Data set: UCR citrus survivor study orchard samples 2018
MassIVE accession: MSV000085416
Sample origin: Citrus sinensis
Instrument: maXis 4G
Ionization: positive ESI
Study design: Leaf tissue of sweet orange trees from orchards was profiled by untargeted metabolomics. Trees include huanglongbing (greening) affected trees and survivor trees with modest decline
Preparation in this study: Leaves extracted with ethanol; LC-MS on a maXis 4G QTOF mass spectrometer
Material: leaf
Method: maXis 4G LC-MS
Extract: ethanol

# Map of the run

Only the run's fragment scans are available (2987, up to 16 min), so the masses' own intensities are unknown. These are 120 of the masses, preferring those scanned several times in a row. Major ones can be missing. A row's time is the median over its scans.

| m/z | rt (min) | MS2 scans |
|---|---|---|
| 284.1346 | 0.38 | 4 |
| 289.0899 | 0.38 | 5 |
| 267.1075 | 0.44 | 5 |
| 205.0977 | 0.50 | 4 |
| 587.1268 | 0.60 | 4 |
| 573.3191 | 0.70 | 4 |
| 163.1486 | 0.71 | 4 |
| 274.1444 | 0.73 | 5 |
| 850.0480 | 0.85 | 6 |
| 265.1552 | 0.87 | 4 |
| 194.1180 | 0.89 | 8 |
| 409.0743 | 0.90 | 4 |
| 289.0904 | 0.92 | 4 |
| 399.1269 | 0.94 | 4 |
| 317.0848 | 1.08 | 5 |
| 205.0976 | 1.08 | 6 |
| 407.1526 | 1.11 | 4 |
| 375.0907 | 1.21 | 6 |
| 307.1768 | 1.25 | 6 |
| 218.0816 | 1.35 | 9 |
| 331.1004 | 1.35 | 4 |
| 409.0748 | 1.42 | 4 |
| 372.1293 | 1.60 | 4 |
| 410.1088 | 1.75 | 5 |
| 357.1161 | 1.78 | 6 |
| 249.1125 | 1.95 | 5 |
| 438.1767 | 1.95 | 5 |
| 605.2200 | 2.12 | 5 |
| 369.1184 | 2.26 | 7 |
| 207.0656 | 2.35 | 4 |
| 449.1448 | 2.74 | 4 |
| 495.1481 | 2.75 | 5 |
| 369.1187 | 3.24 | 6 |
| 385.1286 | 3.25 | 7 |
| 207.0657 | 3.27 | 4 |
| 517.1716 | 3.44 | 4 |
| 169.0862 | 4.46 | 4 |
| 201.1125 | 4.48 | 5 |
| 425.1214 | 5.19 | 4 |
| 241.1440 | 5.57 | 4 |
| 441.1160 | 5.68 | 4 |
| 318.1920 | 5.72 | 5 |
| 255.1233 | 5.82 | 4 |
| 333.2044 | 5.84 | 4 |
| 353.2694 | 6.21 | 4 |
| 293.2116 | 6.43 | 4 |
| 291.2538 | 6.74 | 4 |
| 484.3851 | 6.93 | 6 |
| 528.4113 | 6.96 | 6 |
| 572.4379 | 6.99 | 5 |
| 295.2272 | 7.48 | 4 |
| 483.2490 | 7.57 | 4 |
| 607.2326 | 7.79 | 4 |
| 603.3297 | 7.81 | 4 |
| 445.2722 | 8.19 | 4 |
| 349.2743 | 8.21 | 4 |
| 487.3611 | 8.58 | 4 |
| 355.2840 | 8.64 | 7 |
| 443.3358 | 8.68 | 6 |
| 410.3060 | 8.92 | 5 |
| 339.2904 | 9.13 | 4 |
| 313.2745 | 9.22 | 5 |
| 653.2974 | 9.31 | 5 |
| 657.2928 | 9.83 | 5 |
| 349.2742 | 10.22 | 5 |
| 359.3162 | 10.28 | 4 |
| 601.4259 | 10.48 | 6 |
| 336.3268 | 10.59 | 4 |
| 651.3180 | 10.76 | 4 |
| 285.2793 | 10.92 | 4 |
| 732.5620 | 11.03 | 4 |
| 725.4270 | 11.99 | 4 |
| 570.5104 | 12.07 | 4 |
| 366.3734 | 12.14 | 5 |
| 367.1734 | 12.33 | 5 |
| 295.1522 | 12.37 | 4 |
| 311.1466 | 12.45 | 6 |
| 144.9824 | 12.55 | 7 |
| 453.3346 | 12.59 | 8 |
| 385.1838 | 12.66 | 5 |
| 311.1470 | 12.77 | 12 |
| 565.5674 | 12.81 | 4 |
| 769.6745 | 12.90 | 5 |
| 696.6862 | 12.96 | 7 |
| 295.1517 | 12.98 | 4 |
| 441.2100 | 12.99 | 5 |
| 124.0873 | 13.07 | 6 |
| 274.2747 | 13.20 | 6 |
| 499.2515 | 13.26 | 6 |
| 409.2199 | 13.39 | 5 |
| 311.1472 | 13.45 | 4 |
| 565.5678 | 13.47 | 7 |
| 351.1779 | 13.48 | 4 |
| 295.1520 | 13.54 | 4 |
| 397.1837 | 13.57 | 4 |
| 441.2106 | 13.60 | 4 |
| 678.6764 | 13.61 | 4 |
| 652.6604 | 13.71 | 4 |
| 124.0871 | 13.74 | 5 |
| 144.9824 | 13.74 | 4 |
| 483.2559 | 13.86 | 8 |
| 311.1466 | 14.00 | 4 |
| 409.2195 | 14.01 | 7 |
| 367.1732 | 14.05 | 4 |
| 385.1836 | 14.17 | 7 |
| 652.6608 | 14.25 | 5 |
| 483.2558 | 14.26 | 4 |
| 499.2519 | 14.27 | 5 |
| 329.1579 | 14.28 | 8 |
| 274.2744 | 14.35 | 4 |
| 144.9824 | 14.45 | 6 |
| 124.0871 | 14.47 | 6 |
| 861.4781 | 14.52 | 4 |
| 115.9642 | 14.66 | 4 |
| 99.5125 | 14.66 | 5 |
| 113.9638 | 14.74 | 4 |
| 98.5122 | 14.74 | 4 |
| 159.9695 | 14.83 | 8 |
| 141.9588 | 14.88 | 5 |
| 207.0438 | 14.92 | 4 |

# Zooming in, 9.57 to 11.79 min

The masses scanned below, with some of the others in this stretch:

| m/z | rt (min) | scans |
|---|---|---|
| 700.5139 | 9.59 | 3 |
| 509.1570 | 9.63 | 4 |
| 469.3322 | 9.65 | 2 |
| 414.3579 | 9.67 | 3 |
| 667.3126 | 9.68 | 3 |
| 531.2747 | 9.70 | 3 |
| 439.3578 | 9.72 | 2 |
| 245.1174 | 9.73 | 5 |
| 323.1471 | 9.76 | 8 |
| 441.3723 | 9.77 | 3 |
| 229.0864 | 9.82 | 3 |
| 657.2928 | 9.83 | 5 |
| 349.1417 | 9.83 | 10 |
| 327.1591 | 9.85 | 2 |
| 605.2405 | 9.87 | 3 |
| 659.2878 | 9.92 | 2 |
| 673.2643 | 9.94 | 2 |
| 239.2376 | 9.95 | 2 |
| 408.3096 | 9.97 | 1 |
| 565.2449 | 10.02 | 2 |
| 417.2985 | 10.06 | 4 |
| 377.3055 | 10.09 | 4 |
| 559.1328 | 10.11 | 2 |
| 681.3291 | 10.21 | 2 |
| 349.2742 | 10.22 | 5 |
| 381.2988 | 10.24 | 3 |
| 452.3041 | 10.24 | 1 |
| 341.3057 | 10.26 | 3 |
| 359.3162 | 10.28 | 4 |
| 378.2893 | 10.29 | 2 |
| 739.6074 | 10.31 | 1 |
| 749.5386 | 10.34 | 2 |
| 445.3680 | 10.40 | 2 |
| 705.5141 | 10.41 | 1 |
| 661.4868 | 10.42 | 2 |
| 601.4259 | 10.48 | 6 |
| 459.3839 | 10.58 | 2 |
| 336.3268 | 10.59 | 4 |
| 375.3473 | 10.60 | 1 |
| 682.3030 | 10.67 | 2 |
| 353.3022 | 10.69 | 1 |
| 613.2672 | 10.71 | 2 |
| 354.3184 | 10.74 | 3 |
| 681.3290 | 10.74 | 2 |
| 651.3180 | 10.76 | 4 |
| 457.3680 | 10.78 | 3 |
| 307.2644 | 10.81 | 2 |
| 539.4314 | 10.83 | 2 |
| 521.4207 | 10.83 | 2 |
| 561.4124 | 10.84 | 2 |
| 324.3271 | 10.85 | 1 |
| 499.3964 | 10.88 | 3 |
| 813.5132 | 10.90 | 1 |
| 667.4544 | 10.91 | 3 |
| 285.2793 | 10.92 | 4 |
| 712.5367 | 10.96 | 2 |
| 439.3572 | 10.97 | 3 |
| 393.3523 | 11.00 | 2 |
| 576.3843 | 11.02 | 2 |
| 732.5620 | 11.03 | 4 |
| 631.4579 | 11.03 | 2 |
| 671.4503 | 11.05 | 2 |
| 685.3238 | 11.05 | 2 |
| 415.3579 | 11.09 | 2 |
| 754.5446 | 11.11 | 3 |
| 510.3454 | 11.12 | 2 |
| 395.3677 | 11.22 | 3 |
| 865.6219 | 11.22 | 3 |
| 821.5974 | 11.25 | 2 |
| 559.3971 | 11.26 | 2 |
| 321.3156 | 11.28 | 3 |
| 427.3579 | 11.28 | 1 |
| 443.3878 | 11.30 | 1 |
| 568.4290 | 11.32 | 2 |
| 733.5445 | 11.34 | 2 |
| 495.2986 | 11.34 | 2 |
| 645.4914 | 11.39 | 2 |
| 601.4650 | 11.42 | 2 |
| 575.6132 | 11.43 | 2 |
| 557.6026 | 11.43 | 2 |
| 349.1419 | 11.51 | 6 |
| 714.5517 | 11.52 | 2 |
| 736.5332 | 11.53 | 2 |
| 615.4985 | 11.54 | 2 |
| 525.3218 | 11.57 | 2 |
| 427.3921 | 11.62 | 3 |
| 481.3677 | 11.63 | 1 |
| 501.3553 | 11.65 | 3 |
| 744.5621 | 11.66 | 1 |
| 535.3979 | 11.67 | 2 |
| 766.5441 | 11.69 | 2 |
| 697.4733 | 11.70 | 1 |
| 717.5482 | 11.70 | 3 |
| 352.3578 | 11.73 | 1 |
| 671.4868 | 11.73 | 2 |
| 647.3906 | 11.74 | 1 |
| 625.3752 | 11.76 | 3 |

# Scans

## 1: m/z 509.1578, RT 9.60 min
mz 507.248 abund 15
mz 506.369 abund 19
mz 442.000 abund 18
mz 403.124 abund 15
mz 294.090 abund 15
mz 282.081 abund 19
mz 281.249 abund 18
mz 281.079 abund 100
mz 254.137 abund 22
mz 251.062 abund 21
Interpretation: Ion formula probably C26H30KO8+. Much of the strong signal is not assigned to this ion.

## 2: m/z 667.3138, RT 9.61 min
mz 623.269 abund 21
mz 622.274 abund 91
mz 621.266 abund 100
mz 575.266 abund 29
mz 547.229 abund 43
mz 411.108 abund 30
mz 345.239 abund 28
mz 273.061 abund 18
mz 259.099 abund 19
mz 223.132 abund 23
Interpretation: Ion formula probably C38H43N4O7+.

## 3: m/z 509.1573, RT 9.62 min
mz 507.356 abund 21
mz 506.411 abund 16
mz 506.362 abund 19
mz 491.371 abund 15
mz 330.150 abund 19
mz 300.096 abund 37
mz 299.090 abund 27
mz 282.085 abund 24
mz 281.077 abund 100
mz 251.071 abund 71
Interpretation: Ion formula probably C29H26NaO7+. A better scan would help confirm this.

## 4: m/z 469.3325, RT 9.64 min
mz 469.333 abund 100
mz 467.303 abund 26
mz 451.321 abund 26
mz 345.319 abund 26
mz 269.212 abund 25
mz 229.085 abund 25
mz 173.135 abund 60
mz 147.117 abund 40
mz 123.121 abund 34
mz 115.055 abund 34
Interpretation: Ion formula probably C30H45O4+. Much of the strong signal is not assigned to this ion.

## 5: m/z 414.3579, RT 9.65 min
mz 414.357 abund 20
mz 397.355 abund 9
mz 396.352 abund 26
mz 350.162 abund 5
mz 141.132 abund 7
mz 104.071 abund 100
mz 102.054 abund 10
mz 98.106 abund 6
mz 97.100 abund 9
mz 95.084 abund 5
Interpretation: Composition C24H48NO4+; not identified further. A better scan would help confirm this. Confidence 0.96.
Fragment ions: 414.357: C24H48NO4+ precursor; 104.071: C4H10NO2+

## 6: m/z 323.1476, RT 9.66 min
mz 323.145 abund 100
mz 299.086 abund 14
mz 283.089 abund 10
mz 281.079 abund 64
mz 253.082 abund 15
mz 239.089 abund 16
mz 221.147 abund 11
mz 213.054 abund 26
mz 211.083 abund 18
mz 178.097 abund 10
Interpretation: Not annotated.

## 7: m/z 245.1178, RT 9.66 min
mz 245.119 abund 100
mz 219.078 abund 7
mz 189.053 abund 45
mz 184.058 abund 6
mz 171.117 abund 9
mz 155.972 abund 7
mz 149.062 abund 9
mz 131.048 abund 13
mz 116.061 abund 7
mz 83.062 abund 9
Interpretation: Composition C15H17O3+; not identified further.

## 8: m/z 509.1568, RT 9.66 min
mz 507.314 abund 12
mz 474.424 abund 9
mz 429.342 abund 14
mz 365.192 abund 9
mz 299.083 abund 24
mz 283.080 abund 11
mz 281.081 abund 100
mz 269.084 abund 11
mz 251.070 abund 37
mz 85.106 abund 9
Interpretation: C29H26NaO7+; most likely C29H26O7 as [M+Na]+. No structure assigned. A better scan would help confirm this. Confidence 0.78.
Fragment ions: 283.080: C11H16NaO7+; 281.081: C17H13O4+; 251.070: C16H11O3+

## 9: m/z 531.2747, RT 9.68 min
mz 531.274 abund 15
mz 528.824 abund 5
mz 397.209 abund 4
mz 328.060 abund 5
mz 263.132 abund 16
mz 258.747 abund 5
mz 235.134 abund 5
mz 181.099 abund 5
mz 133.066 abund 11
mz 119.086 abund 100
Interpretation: Ion formula probably C29H35F4N4O+. A better scan would help confirm this. Confidence 0.82.
Fragment ions: 531.274: C29H35F4N4O+ precursor; 397.209: C24H27F2N2O+; 119.086: C9H11+

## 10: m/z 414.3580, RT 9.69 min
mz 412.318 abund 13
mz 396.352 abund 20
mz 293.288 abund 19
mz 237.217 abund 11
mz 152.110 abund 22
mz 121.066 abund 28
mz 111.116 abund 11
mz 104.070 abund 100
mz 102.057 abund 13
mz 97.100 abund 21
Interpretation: Composition C24H48NO4+; not identified further. Confidence 0.94.
Fragment ions: 121.066: C8H9O+; 111.116: C8H15+; 104.070: C4H10NO2+

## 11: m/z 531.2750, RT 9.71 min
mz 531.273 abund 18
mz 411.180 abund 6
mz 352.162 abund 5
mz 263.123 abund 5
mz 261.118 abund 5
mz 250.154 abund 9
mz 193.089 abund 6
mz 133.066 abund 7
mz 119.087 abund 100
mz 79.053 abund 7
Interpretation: Ion formula probably C29H35F4N4O+. Confidence 0.84.
Fragment ions: 531.273: C29H35F4N4O+ precursor; 352.162: C21H20F2N3+; 263.123: C19H16F+; 133.066: C9H9O+

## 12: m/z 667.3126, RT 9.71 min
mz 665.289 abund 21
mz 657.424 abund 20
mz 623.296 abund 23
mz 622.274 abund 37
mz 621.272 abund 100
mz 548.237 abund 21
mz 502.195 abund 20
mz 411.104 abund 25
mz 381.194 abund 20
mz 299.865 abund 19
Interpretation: Ion formula probably C38H43N4O7+. A better scan would help confirm this. Confidence 0.70.
Candidates for C38H42N4O7 [M+H]+, with the chance of each: CCOC(=O)CC(O)=c1c(C)c2[nH]c1=CC1=NC(=CC3=NC(=CC4=NC(=C2)C(C)=C4CCC(=O)OC)C(CCC(=O)OC)=C3C)C(C)=C1C, p=10%; COC(=O)CCC1=C(C)C2=NC1=CC1=NC(=Cc3[nH]c(c(=C(C)O)c3C)=CC3=NC(=C2)C(CCC(=O)OC)=C3C)C(C)=C1CCC(=O)OC, p=7%; something else, p=83%
Fragment ions: 621.272: C36H37N4O6+; 381.194: C23H27NO4+•

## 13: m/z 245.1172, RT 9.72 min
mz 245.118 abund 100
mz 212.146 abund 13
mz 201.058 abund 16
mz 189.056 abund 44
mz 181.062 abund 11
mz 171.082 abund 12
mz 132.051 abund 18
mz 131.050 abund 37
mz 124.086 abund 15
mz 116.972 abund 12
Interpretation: Ion formula probably C15H17O3+.

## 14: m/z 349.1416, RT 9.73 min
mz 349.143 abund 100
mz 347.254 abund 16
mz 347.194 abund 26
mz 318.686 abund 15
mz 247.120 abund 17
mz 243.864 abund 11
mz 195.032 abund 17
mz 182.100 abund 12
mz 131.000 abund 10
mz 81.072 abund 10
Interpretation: Ion formula probably C20H22NaO4+. A better scan would help confirm this.

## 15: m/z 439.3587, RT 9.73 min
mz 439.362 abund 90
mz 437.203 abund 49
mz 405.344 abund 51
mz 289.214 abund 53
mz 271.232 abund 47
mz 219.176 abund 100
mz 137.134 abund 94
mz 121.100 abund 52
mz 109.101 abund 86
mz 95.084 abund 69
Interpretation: No annotation.

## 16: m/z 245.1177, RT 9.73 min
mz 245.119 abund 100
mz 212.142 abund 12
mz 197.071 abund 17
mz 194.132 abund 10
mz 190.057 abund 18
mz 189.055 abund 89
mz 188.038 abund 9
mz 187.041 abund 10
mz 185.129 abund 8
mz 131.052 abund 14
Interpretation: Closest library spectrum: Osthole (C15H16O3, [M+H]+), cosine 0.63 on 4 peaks; too weak to name it. Mass differences fit C4H8 to 189.055.

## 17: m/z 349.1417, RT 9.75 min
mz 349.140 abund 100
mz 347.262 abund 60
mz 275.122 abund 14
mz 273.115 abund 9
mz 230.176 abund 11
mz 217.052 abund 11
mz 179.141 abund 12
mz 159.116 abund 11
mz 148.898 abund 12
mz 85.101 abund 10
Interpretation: Ion formula probably C20H22NaO4+. A better scan would help confirm this.

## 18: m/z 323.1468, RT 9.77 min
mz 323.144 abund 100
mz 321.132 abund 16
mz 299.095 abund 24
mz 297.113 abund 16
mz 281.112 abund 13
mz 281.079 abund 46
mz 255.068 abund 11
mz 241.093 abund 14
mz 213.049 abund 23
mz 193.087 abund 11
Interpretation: No confident match or formula.

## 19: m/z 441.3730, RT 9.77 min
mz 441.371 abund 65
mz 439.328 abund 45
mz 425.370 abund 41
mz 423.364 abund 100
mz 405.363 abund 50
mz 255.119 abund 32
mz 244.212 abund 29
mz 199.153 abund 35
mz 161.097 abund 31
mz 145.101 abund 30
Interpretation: Composition C30H49O2+; not identified further. Much of the strong signal is not assigned to this ion.

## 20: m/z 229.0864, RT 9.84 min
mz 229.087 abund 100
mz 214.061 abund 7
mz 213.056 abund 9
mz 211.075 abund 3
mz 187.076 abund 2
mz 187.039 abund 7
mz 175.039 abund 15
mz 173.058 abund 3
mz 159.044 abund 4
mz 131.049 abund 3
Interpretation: C14H13O3+; most likely C14H12O3 as [M+H]+. No structure assigned. Confidence 0.96.
Candidates for C14H12O3 [M+H]+, with the chance of each: Seselin, CC1(C)C=Cc2c(ccc3ccc(=O)oc23)O1, p=19%; Xanthyletin, CC1(C)C=Cc2cc3ccc(=O)oc3cc2O1, p=11%; something else, p=70%
Fragment ions: 229.087: C14H13O3+ precursor; 213.056: C13H9O3+; 211.075: C14H11O2+; 187.076: C12H11O2+; 187.039: C11H7O3+; 175.039: C10H7O3+; 159.044: C10H7O2+; 131.049: C9H7O+

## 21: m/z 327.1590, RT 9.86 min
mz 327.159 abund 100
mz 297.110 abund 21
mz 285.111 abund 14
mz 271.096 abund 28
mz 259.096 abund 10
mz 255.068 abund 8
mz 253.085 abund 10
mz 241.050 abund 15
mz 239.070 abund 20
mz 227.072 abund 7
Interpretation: C20H23O4+; most likely C20H22O4 as [M+H]+. No structure assigned. Confidence 0.95.
Candidates for C20H22O4 [M+H]+, with the chance of each: Dentatin, C=CC(C)(C)c1c2c(c(OC)c3ccc(=O)oc13)C=CC(C)(C)O2, p=29%; C=CC(C)(C)c1c(OC)c2c(c3ccc(=O)oc13)OC(C)(C)C=C2, p=17%; something else, p=54%
Fragment ions: 327.159: C20H23O4+ precursor; 271.096: C16H15O4+; 259.096: C15H15O4+; 253.085: C16H13O3+; 241.050: C14H9O4+; 239.070: C15H11O3+

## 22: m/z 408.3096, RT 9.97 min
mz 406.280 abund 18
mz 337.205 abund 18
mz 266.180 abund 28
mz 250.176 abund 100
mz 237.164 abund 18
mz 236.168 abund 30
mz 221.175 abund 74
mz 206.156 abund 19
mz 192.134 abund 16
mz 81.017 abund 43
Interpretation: No annotation.

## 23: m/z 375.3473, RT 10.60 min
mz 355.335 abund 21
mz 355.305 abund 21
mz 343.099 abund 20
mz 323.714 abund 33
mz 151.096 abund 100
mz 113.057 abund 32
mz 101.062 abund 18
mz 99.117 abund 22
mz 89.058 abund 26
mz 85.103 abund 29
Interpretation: Ion formula probably C22H47O4+. A better scan would help confirm this. Much of the strong signal is not assigned to this ion.

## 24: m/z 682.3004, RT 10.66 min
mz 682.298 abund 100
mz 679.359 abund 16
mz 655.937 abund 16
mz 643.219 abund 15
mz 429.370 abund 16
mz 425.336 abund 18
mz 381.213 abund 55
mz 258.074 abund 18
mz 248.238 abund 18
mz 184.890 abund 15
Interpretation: Ion formula probably C40H44NO9+. A better scan would help confirm this.

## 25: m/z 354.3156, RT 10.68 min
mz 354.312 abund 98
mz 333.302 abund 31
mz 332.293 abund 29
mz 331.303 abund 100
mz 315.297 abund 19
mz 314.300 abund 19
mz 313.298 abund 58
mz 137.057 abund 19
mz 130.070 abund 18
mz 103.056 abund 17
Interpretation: Unknown.

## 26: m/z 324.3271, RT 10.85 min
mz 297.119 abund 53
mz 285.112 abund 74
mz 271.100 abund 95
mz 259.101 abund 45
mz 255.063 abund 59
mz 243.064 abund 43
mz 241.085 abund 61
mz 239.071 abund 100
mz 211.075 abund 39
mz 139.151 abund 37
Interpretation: No confident match or formula.

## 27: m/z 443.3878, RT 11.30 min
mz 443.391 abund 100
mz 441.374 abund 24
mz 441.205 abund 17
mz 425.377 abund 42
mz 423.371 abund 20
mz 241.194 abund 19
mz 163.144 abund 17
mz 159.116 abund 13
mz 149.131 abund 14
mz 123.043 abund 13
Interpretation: Ion formula probably C30H51O2+.

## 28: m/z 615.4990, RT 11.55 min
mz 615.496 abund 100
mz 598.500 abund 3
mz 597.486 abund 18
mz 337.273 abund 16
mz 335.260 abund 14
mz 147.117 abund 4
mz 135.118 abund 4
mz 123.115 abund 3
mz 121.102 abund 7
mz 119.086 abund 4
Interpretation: Composition C39H67O5+; not identified further.

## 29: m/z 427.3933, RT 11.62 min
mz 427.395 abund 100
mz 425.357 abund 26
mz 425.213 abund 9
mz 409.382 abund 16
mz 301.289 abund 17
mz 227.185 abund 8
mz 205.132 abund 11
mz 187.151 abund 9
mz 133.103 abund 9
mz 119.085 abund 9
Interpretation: Ion formula probably C30H51O+.

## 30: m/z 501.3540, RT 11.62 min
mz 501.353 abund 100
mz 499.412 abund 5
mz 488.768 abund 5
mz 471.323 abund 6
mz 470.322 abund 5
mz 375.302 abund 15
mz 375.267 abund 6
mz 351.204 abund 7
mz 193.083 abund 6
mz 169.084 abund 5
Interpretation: Ion formula probably C29H50NaO5+. This ion alone may not settle the call.

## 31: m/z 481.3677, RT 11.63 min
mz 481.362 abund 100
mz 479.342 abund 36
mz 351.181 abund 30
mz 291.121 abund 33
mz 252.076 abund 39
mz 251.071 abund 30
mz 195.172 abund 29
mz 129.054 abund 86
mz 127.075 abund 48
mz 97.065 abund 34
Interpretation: By mass alone: 129.054 C6H9O3+, 127.075 C7H11O2+, 97.065 C6H9O+.

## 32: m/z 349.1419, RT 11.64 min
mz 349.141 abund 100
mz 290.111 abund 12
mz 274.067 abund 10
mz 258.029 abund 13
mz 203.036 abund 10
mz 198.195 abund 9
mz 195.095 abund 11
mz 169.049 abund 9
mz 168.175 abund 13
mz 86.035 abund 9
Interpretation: Composition C20H22NaO4+; not identified further. This ion alone may not settle the call.

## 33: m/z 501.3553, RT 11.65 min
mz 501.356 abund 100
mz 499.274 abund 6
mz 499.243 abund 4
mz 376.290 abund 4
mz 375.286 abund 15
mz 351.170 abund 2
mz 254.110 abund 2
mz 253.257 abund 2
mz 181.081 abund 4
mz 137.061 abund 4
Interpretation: Ion formula probably C29H50NaO5+. This ion alone may not settle the call.

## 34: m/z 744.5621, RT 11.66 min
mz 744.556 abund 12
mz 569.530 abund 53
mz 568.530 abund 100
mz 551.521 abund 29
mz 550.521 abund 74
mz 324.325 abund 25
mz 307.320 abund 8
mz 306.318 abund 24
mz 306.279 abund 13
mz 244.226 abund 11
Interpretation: C41H78NO10+; most likely C41H77NO10 as [M+H]+. No structure assigned. Confidence 0.87.
Fragment ions: 744.556: C41H78NO10+ precursor; 569.530: C39H69O2+; 568.530: C35H70NO4+; 551.521: C39H67O+; 550.521: C35H68NO3+; 306.279: C20H36NO+; 244.226: C14H30NO2+

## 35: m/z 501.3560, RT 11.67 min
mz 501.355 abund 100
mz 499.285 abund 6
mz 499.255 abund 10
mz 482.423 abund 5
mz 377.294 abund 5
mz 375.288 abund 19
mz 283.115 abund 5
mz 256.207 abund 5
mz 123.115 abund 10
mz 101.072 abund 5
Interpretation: Ion formula probably C29H50NaO5+. This ion alone may not settle the call.

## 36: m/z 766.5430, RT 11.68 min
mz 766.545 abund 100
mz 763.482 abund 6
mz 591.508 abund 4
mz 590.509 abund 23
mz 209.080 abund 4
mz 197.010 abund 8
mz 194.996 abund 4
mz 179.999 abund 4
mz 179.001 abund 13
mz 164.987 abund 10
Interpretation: Comes out with scan 34, and together they fit one molecule, C41H77NO10, as [M+H]+ there and [M+Na]+ here. The ion is then C41H77NNaO10+.

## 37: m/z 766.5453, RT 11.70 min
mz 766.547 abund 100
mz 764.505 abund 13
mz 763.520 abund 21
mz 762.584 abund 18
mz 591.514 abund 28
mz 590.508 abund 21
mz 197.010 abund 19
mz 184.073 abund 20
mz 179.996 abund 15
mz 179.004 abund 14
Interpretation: Appears at about the same time as scan 34, and the two masses fit one molecule, C41H77NO10, as [M+H]+ there and [M+Na]+ here. From this scan alone: Unknown.

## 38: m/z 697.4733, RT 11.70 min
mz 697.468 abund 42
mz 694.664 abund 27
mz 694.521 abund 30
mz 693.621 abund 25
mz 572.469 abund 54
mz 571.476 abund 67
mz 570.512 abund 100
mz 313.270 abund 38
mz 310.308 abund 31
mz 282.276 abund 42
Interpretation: No annotation.

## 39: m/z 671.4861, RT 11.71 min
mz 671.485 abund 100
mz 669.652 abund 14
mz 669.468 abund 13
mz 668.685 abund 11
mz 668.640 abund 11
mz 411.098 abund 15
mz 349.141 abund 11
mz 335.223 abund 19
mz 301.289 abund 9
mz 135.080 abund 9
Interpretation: Ion formula probably C39H68NaO7+. This ion alone may not settle the call.

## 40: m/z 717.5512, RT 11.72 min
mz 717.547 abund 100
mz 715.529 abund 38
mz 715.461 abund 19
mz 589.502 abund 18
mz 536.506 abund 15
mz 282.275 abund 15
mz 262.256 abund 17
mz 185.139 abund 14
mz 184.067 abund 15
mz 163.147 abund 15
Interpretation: Unassigned.

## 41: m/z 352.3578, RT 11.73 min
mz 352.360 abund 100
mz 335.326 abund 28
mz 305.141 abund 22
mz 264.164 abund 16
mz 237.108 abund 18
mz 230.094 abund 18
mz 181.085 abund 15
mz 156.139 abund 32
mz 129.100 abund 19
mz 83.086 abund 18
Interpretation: Ion formula probably C23H46NO+. Much of the strong signal is not assigned to this ion.

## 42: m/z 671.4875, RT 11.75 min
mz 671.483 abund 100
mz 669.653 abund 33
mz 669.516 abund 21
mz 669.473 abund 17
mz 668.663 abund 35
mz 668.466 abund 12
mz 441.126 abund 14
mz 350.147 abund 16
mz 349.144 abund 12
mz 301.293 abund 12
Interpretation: Unknown.

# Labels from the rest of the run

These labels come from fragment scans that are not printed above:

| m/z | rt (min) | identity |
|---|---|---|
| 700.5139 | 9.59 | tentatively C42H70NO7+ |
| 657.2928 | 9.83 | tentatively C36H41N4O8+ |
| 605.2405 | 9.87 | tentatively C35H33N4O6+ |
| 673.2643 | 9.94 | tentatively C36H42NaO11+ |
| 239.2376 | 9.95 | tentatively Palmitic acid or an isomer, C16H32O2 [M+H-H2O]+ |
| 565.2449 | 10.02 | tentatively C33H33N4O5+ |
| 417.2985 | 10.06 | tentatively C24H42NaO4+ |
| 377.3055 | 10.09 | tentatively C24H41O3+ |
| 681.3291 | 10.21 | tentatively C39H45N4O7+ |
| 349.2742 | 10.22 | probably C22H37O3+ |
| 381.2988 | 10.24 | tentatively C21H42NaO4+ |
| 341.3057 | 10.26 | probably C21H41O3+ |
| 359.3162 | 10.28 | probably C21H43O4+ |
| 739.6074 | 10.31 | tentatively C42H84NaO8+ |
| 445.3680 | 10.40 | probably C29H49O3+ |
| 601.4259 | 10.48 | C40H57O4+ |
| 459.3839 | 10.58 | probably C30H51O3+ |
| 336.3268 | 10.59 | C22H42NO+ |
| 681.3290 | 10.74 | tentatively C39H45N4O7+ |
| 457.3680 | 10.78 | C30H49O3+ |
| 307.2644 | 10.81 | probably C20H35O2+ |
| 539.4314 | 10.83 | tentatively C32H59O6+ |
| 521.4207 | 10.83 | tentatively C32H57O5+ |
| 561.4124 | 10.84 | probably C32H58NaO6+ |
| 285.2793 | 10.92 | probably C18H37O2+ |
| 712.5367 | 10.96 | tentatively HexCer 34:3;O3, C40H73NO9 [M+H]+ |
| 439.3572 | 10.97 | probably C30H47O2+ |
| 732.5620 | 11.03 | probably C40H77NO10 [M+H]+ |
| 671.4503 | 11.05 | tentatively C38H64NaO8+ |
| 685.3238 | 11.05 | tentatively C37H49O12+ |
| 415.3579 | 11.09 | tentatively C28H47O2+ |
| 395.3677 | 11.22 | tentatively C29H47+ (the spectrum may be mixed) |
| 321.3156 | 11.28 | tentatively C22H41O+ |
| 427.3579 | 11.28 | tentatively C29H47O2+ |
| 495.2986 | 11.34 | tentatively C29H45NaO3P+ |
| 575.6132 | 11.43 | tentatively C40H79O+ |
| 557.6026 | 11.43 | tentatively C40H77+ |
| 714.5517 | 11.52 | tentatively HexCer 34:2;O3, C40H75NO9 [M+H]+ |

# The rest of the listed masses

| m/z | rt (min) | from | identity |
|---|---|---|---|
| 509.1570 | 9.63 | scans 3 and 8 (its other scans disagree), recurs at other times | probably C29H26O7 [M+Na]+ (perhaps background, or a peak's tail) |
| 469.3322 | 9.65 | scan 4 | tentatively C30H45O4+ (the spectrum may be mixed) |
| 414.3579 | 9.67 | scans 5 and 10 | probably C24H48NO4+ |
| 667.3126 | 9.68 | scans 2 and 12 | tentatively C38H43N4O7+ |
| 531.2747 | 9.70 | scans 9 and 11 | tentatively C29H35F4N4O+ |
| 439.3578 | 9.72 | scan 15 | not assigned |
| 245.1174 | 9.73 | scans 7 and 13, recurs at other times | probably C15H17O3+ (perhaps background, or a peak's tail) |
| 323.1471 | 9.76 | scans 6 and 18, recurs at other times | not assigned (perhaps background, or a peak's tail) |
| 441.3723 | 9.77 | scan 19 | probably C30H49O2+ (the spectrum may be mixed) |
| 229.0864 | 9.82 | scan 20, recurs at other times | probably C14H12O3 [M+H]+ (perhaps background, or a peak's tail) |
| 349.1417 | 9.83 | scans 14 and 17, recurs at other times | tentatively C20H22NaO4+ (perhaps background, or a peak's tail) |
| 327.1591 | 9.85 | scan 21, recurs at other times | probably C20H22O4 [M+H]+ (perhaps background, or a peak's tail) |
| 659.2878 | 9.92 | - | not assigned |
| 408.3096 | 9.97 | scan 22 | not assigned |
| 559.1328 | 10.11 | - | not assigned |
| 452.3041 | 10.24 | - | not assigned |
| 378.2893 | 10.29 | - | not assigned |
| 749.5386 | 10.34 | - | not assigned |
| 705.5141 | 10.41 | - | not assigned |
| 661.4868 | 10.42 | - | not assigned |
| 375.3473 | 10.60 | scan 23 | tentatively C22H47O4+ (the spectrum may be mixed) |
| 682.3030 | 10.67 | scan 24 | tentatively C40H44NO9+ |
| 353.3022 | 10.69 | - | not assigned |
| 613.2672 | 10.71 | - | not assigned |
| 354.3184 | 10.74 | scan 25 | not assigned |
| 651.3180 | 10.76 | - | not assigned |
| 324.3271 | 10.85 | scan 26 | not assigned |
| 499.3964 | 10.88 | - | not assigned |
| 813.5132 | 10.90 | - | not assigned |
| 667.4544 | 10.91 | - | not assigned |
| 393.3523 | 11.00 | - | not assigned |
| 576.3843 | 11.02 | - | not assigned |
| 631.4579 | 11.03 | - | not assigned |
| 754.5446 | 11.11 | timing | probably [M+Na]+ of the molecule that gives 732.5620 (C40H77NO10) |
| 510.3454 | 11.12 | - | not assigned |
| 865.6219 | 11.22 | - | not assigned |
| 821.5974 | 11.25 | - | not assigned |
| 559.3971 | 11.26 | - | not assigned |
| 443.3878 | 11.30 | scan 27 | tentatively C30H51O2+ |
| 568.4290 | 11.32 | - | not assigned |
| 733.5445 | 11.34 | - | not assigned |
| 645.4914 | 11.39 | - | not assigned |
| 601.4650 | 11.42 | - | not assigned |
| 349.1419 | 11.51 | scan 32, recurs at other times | probably C20H22NaO4+ (perhaps background, or a peak's tail) |
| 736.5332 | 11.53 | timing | probably [M+Na]+ of the molecule that gives 714.5517 (tentatively HexCer 34:2;O3) |
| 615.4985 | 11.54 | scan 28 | probably C39H67O5+ |
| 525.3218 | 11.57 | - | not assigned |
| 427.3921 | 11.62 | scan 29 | tentatively C30H51O+ |
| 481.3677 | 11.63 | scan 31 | not assigned |
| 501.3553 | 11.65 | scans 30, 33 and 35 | tentatively C29H50NaO5+ |
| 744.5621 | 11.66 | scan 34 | probably C41H77NO10 [M+H]+ |
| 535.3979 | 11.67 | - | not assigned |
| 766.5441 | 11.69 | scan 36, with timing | probably [M+Na]+ of the molecule that gives 744.5621 (C41H77NO10) |
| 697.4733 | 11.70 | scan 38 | not assigned |
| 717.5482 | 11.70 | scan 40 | not assigned |
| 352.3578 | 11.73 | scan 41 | tentatively C23H46NO+ (the spectrum may be mixed) |
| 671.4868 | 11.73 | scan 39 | tentatively C39H68NaO7+ |
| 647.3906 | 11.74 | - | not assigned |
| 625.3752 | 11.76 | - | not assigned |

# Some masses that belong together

- At 11.03 min, 2 masses probably come from one molecule, C40H77NO10: 732.5620 [M+H]+ and 754.5446 [M+Na]+.
- At 11.52 min, 2 masses probably come from one molecule, tentatively HexCer 34:2;O3 (C40H75NO9): 714.5517 [M+H]+ and 736.5332 [M+Na]+.
- At 11.66 min, 2 masses probably come from one molecule, C41H77NO10: 744.5621 [M+H]+ and 766.5441 [M+Na]+.